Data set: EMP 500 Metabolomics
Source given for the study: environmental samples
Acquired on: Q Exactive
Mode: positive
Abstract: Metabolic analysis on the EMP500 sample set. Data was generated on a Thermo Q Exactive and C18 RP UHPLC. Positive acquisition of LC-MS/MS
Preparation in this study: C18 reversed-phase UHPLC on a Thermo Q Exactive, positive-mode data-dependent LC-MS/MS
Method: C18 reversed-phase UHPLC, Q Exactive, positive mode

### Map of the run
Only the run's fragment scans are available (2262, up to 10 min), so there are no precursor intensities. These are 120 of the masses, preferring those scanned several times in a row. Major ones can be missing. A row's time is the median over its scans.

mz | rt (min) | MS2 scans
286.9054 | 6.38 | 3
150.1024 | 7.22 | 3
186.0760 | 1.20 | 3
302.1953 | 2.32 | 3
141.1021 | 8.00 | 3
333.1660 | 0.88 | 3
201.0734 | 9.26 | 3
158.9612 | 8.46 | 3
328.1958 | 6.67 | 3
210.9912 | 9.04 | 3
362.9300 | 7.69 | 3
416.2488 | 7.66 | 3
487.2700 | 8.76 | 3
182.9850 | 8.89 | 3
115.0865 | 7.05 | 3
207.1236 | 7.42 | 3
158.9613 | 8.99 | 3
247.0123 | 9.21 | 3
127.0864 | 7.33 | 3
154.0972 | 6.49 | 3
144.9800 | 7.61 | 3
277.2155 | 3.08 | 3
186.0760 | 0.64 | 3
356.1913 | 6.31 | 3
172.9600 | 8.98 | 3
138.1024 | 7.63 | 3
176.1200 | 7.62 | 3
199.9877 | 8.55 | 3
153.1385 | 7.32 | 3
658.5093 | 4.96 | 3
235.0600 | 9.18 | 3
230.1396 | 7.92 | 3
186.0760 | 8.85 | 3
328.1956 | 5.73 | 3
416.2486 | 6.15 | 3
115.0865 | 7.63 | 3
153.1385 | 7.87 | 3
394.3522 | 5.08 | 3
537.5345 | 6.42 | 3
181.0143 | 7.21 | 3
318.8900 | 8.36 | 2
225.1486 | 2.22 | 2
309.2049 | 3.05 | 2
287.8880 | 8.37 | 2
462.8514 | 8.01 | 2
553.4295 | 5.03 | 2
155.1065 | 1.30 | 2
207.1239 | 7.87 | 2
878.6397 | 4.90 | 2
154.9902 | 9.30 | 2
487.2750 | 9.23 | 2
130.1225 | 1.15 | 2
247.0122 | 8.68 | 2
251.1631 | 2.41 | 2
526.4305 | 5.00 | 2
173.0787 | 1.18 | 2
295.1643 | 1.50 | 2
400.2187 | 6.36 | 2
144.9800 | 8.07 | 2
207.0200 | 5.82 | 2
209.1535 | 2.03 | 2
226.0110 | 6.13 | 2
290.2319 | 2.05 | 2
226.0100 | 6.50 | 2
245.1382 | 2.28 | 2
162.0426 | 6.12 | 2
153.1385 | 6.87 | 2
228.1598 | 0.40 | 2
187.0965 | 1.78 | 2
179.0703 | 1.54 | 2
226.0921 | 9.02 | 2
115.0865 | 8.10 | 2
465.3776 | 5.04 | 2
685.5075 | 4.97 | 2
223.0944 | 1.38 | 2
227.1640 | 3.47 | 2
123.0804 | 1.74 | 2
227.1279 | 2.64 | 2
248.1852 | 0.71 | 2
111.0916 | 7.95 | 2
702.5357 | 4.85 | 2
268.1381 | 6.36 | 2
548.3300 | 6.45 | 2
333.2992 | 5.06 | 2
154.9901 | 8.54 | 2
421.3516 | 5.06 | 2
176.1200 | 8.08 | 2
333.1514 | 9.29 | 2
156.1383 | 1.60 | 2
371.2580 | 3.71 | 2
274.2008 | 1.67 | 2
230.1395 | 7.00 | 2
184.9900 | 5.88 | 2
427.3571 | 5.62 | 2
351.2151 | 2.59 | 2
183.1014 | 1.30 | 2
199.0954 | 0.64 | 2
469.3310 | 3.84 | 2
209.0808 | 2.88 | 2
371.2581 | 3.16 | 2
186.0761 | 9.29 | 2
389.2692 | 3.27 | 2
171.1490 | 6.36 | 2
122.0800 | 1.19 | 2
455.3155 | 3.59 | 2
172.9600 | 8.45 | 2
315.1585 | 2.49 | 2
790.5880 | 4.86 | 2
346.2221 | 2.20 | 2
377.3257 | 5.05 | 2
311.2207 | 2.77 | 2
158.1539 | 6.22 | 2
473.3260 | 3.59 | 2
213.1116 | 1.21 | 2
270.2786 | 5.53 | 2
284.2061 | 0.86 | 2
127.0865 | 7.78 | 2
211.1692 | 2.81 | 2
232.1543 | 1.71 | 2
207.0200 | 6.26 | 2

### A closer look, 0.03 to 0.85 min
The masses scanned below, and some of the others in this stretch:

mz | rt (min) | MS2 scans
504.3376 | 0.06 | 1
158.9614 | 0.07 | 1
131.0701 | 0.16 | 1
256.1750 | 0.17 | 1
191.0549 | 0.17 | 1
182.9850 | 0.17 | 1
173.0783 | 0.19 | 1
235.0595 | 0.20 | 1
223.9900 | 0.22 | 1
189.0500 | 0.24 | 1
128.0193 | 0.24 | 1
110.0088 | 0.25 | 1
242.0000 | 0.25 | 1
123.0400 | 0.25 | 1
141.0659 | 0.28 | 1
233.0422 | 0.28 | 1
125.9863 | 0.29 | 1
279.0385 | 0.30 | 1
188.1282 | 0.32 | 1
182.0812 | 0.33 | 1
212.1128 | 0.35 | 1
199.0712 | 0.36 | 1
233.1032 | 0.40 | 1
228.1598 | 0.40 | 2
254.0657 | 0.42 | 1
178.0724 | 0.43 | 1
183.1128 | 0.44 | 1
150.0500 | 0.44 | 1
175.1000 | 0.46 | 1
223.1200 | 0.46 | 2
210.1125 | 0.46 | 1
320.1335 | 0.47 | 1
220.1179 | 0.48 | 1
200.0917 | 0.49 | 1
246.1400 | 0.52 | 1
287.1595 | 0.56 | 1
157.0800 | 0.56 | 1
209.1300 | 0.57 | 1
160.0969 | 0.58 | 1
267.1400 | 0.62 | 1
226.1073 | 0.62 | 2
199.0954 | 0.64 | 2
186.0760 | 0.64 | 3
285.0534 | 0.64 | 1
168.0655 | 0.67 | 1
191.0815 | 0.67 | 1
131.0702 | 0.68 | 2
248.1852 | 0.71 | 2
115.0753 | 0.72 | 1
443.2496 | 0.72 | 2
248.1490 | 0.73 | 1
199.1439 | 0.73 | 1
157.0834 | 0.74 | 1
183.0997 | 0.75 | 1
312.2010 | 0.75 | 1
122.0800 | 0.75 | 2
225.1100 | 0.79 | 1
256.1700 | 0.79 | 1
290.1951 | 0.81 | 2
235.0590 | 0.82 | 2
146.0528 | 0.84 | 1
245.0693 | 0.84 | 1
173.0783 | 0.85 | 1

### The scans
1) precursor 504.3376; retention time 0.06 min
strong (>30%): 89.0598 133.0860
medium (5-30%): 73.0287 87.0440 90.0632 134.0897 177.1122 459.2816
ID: Tentatively CCOCCOCCOCCOCCOCCOCCOCCOCCOCCOCCO (C22H46O11, [M+NH4]+). (p = 0.62).
Candidates for C22H46O11 [M+NH4]+, with the chance of each: CCOCCOCCOCCOCCOCCOCCOCCOCCOCCOCCO 62%; OCCOCCOCCOCCOCCCCOCCOCCOCCOCCOCCO 3%; something else 35%
Peak assignments: 73.0287 C3H5O2+; 87.0440 C4H7O2+; 89.0598 C4H9O2+; 133.0860 C6H13O3+; 177.1122 C8H17O4+; 459.2816 C20H43O11+

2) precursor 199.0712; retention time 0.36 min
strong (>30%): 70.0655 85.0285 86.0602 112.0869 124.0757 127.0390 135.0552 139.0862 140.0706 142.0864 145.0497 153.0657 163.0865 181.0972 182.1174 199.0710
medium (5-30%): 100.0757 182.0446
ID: Mass differences fit NH3 to 182.0446, CH2O2 to 153.0657, CH2O2 + H2O to 135.0552. Fragments with one fitting formula: 153.0657 C7H9N2O2+, 145.0497 C6H9O4+, 140.0706 C7H10NO2+, 127.0390 C6H7O3+, 124.0757 C7H10NO+, 100.0757 C5H10NO+, 86.0602 C4H8NO+, 85.0285 C4H5O2+, 70.0655 C4H8N+. Possible markers: 70.0655 (proline immonium). Formula: undetermined. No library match.

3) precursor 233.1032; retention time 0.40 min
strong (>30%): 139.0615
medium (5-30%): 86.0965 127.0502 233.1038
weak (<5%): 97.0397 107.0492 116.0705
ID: Likely formula C11H12N4O2 ([M+H]+, ion C11H13N4O2+). (p = 0.70).
Peak assignments: 127.0502 C5H7N2O2+; 139.0615 C5H7N4O+; 233.1038 precursor

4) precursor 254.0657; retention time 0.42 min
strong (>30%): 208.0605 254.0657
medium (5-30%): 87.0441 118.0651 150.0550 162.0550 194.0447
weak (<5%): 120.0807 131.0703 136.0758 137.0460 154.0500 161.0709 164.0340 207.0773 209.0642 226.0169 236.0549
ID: Likely formula C11H11NO6 ([M+H]+, ion C11H12NO6+). (p = 0.80).
Peak assignments: 87.0441 C4H7O2+; 118.0651 C8H8N+; 120.0807 C8H10N+; 150.0550 C8H8NO2+; 162.0550 C9H8NO2+; 164.0340 C8H6NO3+; 194.0447 C9H8NO4+; 208.0605 C10H10NO4+; 254.0657 precursor

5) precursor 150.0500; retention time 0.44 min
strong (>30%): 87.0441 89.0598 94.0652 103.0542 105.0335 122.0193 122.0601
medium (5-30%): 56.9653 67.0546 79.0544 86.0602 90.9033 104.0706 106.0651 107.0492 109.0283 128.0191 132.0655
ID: Mass differences fit C2H4 to 122.0193. Fragments with one fitting formula: 103.0542 C8H7+, 79.0544 C6H7+. Formula: undetermined. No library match.

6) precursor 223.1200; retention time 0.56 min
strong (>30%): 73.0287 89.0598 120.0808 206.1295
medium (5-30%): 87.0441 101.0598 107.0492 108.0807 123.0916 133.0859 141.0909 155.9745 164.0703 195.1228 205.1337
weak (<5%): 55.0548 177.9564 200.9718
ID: Fragments with one fitting formula: 123.0916 C7H11N2+, 120.0808 C8H10N+, 108.0807 C7H10N+, 101.0598 C5H9O2+, 89.0598 C4H9O2+, 87.0441 C4H7O2+, 73.0287 C3H5O2+. Possible markers: 120.0808 (phenylalanine immonium), 89.0598 (polyethylene glycol unit). Formula: undetermined. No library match.

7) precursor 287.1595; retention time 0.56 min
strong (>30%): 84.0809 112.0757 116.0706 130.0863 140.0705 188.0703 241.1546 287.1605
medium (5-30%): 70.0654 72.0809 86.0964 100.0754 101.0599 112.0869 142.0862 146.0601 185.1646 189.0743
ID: Likely formula C13H22N2O5 ([M+H]+, ion C13H23N2O5+). (p = 0.84). Class: Carboxylic acids and derivatives.
Peak assignments: 70.0654 C4H8N+; 72.0809 C4H10N+; 84.0809 C5H10N+; 86.0964 C5H12N+; 100.0754 C5H10NO+; 101.0599 C5H9O2+; 112.0757 C6H10NO+; 116.0706 C5H10NO2+; 130.0863 C6H12NO2+; 140.0705 C7H10NO2+; 142.0862 C7H12NO2+; 146.0601 C9H8NO+; 185.1646 C10H21N2O+; 188.0703 C11H10NO2+; 241.1546 C12H21N2O3+; 287.1605 precursor

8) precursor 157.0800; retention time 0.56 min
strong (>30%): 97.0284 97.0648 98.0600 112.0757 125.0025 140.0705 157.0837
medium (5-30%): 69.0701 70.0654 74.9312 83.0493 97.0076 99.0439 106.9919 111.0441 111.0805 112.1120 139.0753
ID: Fragments with one fitting formula: 70.0654 C4H8N+, 69.0701 C5H9+. Possible markers: 70.0654 (proline immonium). Formula: undetermined. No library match.

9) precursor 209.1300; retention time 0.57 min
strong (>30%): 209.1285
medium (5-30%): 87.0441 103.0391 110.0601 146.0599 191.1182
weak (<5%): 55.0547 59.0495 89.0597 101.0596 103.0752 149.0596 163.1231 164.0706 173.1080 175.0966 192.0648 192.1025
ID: Mass differences fit NH3 to 192.1025. Fragments with one fitting formula: 163.1231 C10H15N2+, 110.0601 C6H8NO+, 103.0752 C5H11O2+, 101.0596 C5H9O2+, 89.0597 C4H9O2+, 87.0441 C4H7O2+, 59.0495 C3H7O+, 55.0547 C4H7+. Formula: undetermined. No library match.

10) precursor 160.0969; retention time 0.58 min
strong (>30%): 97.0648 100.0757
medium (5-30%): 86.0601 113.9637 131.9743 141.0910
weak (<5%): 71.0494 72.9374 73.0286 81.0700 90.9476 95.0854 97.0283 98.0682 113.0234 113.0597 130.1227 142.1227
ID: Likely formula C7H13NO3 ([M+H]+, ion C7H14NO3+). (p = 0.93).
Candidates for C7H13NO3 [M+H]+, with the chance of each: C2:0 N-Acyl 5-aminovaleric acid, CC(=O)NCCCCC(=O)O 10%; something else 90%
Peak assignments: 86.0601 C4H8NO+; 97.0648 C6H9O+; 100.0757 C5H10NO+; 113.0597 C6H9O2+

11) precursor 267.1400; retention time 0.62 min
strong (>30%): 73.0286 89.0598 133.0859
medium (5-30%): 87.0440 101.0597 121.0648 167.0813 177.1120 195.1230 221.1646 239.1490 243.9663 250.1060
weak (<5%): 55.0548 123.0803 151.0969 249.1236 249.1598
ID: Fragments with one fitting formula: 121.0648 C8H9O+, 101.0597 C5H9O2+, 89.0598 C4H9O2+, 87.0440 C4H7O2+, 73.0286 C3H5O2+. Possible markers: 89.0598 (polyethylene glycol unit). Formula: undetermined. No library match.

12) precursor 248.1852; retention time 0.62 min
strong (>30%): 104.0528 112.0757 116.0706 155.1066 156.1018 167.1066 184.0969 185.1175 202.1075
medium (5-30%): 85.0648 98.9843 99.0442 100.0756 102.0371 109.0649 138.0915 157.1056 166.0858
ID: Best ion formula, uncertain: C12H26NO4+. This scan alone may not settle the call.

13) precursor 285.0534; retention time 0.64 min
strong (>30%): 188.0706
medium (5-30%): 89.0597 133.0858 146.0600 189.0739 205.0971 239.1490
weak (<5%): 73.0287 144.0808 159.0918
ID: Likely 3-(1H-indol-3-yl)-2-(sulfoamino)propanoic acid, O=C(O)C(Cc1c[nH]c2ccccc12)NS(=O)(=O)O (C11H12N2O5S, [M+H]+). (p = 0.73).
Candidates for C11H12N2O5S [M+H]+, with the chance of each: 3-(1H-indol-3-yl)-2-(sulfoamino)propanoic acid, O=C(O)C(Cc1c[nH]c2ccccc12)NS(=O)(=O)O 73%; something else 27%
Peak assignments: 89.0597 C4H9O2+; 146.0600 C9H8NO+; 159.0918 C10H11N2+ tryptophan immonium; 188.0706 C11H10NO2+; 205.0971 C11H13N2O2+

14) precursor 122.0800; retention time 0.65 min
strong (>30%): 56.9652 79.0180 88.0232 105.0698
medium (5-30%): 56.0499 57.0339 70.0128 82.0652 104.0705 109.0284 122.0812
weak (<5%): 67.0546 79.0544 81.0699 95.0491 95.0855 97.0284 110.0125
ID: Mass differences fit H2O to 104.0705. Fragments with one fitting formula: 104.0705 C4H10NO2+, 56.0499 C3H6N+. Formula: undetermined. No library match.

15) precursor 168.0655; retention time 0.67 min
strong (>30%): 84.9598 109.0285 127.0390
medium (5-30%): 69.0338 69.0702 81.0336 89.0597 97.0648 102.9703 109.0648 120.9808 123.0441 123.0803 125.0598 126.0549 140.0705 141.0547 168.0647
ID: Ion formula C8H10NO3+; adduct and structure open. (p = 0.96).
Peak assignments: 69.0338 C4H5O+; 69.0702 C5H9+; 81.0336 C5H5O+; 97.0648 C6H9O+; 109.0285 C6H5O2+; 109.0648 C7H9O+; 123.0441 C7H7O2+; 125.0598 C7H9O2+; 126.0549 C6H8NO2+; 127.0390 C6H7O3+; 140.0705 C7H10NO2+; 141.0547 C7H9O3+; 168.0647 precursor

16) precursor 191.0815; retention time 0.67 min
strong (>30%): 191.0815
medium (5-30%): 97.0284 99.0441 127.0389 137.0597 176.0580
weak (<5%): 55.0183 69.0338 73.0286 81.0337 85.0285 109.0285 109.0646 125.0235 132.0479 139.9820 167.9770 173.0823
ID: Likely formula C10H10N2O2 ([M+H]+, ion C10H11N2O2+). (p = 0.82).
Peak assignments: 55.0183 C3H3O+; 69.0338 C4H5O+; 73.0286 C3H5O2+; 81.0337 C5H5O+; 85.0285 C4H5O2+; 97.0284 C5H5O2+; 99.0441 C5H7O2+; 109.0285 C6H5O2+; 109.0646 C7H9O+; 137.0597 C8H9O2+; 176.0580 C9H8N2O2+•; 191.0815 precursor

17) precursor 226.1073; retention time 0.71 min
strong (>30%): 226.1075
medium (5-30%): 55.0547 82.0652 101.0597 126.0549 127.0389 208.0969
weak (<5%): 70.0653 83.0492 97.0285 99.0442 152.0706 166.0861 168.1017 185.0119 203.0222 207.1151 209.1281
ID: Ion formula C11H16NO4+; adduct and structure open. (p = 1.00).
Peak assignments: 55.0547 C4H7+; 70.0653 C4H8N+; 82.0652 C5H8N+; 83.0492 C5H7O+; 97.0285 C5H5O2+; 99.0442 C5H7O2+; 101.0597 C5H9O2+; 126.0549 C6H8NO2+; 127.0389 C6H7O3+; 152.0706 C8H10NO2+; 166.0861 C9H12NO2+; 168.1017 C9H14NO2+; 208.0969 C11H14NO3+; 226.1075 precursor

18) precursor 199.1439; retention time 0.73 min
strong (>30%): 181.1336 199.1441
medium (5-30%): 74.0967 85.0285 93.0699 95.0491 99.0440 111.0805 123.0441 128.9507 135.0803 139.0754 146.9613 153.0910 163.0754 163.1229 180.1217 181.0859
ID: Ion formula C10H19N2O2+; adduct and structure open. (p = 0.96).
Peak assignments: 74.0967 C4H12N+; 85.0285 C4H5O2+; 93.0699 C7H9+; 95.0491 C6H7O+; 99.0440 C5H7O2+; 111.0805 C7H11O+; 135.0803 C9H11O+; 139.0754 C8H11O2+; 153.0910 C9H13O2+; 163.1229 C10H15N2+; 181.1336 C10H17N2O+; 199.1441 precursor

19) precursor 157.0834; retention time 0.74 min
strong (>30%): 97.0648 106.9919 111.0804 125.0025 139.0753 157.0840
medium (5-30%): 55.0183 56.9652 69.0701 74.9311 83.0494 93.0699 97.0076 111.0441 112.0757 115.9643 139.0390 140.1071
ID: Best ion formula, uncertain: C6H14NaO3+. This scan alone may not settle the call.

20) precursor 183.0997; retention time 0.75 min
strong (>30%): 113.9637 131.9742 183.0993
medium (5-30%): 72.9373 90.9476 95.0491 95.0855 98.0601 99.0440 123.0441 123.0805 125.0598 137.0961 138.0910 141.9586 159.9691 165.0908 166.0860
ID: Likely inorganic or metal-containing ion. This scan alone may not settle the call. (p = 0.77)

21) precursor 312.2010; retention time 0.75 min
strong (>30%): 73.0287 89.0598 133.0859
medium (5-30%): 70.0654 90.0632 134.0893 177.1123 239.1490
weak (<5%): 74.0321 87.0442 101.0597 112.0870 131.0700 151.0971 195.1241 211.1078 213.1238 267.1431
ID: Likely formula C13H26O7 ([M+NH4]+, ion C13H30NO7+). This scan alone may not settle the call. (p = 0.76).
Candidates for C13H26O7 [M+NH4]+, with the chance of each: O=CCCOCCOCCOCCOCCOCCO (in silico) 12%; OCCOCCOCCOCCOCCOCC1CO1 4%; something else 84%
Peak assignments: 73.0287 C3H5O2+; 89.0598 C4H9O2+; 101.0597 C5H9O2+; 133.0859 C6H13O3+; 177.1123 C8H17O4+; 239.1490 C10H23O6+

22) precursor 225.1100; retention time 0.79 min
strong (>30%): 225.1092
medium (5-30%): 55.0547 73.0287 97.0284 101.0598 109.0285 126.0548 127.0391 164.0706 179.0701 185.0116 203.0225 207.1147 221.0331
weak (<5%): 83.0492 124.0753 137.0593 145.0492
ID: Fragments with one fitting formula: 101.0598 C5H9O2+, 83.0492 C5H7O+, 73.0287 C3H5O2+, 55.0547 C4H7+. Formula: undetermined. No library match.

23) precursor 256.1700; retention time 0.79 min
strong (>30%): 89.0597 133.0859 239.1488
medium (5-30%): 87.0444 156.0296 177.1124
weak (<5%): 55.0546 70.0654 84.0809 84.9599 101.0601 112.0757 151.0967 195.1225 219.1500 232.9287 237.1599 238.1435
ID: Formula: undetermined. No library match.

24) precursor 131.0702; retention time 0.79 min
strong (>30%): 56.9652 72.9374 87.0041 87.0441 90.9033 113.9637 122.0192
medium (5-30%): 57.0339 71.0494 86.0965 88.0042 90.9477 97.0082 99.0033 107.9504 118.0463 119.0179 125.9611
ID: Mass differences fit C2H4O2 to 71.0494. Fragments with one fitting formula: 87.0441 C4H7O2+, 71.0494 C4H7O+, 57.0339 C3H5O+. Formula: undetermined. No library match.

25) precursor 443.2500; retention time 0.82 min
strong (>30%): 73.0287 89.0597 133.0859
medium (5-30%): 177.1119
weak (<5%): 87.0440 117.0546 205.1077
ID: Likely formula C19H38O11 ([M+H]+, ion C19H39O11+). (p = 0.76).
Candidates for C19H38O11 [M+H]+, with the chance of each: O=COCCOCCOCCOCCOCCOCCOCCOCCOCCO (in silico) 17%; O=C(O)CCOCCOCCOCCOCCOCCOCCOCCOCCO 5%; something else 78%
Peak assignments: 73.0287 C3H5O2+; 87.0440 C4H7O2+; 89.0597 C4H9O2+; 133.0859 C6H13O3+; 177.1119 C8H17O4+

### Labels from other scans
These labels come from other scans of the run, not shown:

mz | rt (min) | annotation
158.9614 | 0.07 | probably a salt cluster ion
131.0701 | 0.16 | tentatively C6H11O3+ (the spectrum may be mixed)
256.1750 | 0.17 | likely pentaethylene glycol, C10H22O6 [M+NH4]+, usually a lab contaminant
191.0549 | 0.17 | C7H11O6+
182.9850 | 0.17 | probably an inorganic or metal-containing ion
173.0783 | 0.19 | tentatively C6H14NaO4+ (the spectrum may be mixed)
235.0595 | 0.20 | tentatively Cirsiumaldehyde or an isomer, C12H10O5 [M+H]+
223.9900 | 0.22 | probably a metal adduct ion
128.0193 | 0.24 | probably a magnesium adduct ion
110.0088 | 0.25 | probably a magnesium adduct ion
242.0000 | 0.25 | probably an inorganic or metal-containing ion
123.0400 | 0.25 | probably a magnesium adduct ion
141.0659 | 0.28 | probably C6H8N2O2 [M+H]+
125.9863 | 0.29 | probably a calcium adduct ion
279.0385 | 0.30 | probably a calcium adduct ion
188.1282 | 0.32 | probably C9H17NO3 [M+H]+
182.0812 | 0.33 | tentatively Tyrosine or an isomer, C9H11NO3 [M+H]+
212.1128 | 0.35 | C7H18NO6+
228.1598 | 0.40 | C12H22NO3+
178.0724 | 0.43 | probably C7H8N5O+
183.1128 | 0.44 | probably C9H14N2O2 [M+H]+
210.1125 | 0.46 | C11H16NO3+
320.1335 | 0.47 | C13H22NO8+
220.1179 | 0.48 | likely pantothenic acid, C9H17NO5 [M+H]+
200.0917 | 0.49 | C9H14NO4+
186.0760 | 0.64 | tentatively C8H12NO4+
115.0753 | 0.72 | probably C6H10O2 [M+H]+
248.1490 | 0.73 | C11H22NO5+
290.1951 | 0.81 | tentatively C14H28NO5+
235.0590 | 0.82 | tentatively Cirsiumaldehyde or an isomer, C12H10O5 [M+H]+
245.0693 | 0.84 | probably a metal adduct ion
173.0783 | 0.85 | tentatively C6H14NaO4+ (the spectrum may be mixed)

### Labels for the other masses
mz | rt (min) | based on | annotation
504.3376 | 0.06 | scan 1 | tentatively CCOCCOCCOCCOCCOCCOCCOCCOCCOCCOCCO, C22H46O11 [M+NH4]+, usually a lab contaminant
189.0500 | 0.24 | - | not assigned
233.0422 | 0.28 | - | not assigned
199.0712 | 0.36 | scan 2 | not assigned
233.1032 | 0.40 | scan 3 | probably C11H12N4O2 [M+H]+
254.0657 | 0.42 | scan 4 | probably C11H11NO6 [M+H]+
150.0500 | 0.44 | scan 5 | not assigned
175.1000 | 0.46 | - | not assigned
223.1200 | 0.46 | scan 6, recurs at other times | not assigned (perhaps background, or a peak's tail)
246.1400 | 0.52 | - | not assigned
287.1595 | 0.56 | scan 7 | probably C13H22N2O5 [M+H]+
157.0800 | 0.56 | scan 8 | not assigned
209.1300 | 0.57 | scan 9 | not assigned
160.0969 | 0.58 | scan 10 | probably C7H13NO3 [M+H]+
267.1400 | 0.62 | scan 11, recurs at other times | not assigned (perhaps background, or a peak's tail)
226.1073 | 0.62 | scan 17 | C11H16NO4+
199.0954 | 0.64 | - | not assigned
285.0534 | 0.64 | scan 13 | likely 3-(1H-indol-3-yl)-2-(sulfoamino)propanoic acid, C11H12N2O5S [M+H]+
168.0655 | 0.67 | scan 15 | C8H10NO3+
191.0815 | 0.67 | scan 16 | probably C10H10N2O2 [M+H]+
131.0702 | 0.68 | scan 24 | not assigned
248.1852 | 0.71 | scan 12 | tentatively C12H26NO4+
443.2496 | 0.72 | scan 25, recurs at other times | probably C19H38O11 [M+H]+ (perhaps background, or a peak's tail)
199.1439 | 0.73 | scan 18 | C10H19N2O2+
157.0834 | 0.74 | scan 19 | tentatively C6H14NaO3+
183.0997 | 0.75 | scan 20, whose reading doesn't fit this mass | not assigned
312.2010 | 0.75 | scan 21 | probably C13H26O7 [M+NH4]+
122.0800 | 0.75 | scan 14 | not assigned
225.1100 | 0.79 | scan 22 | not assigned
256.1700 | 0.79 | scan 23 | not assigned
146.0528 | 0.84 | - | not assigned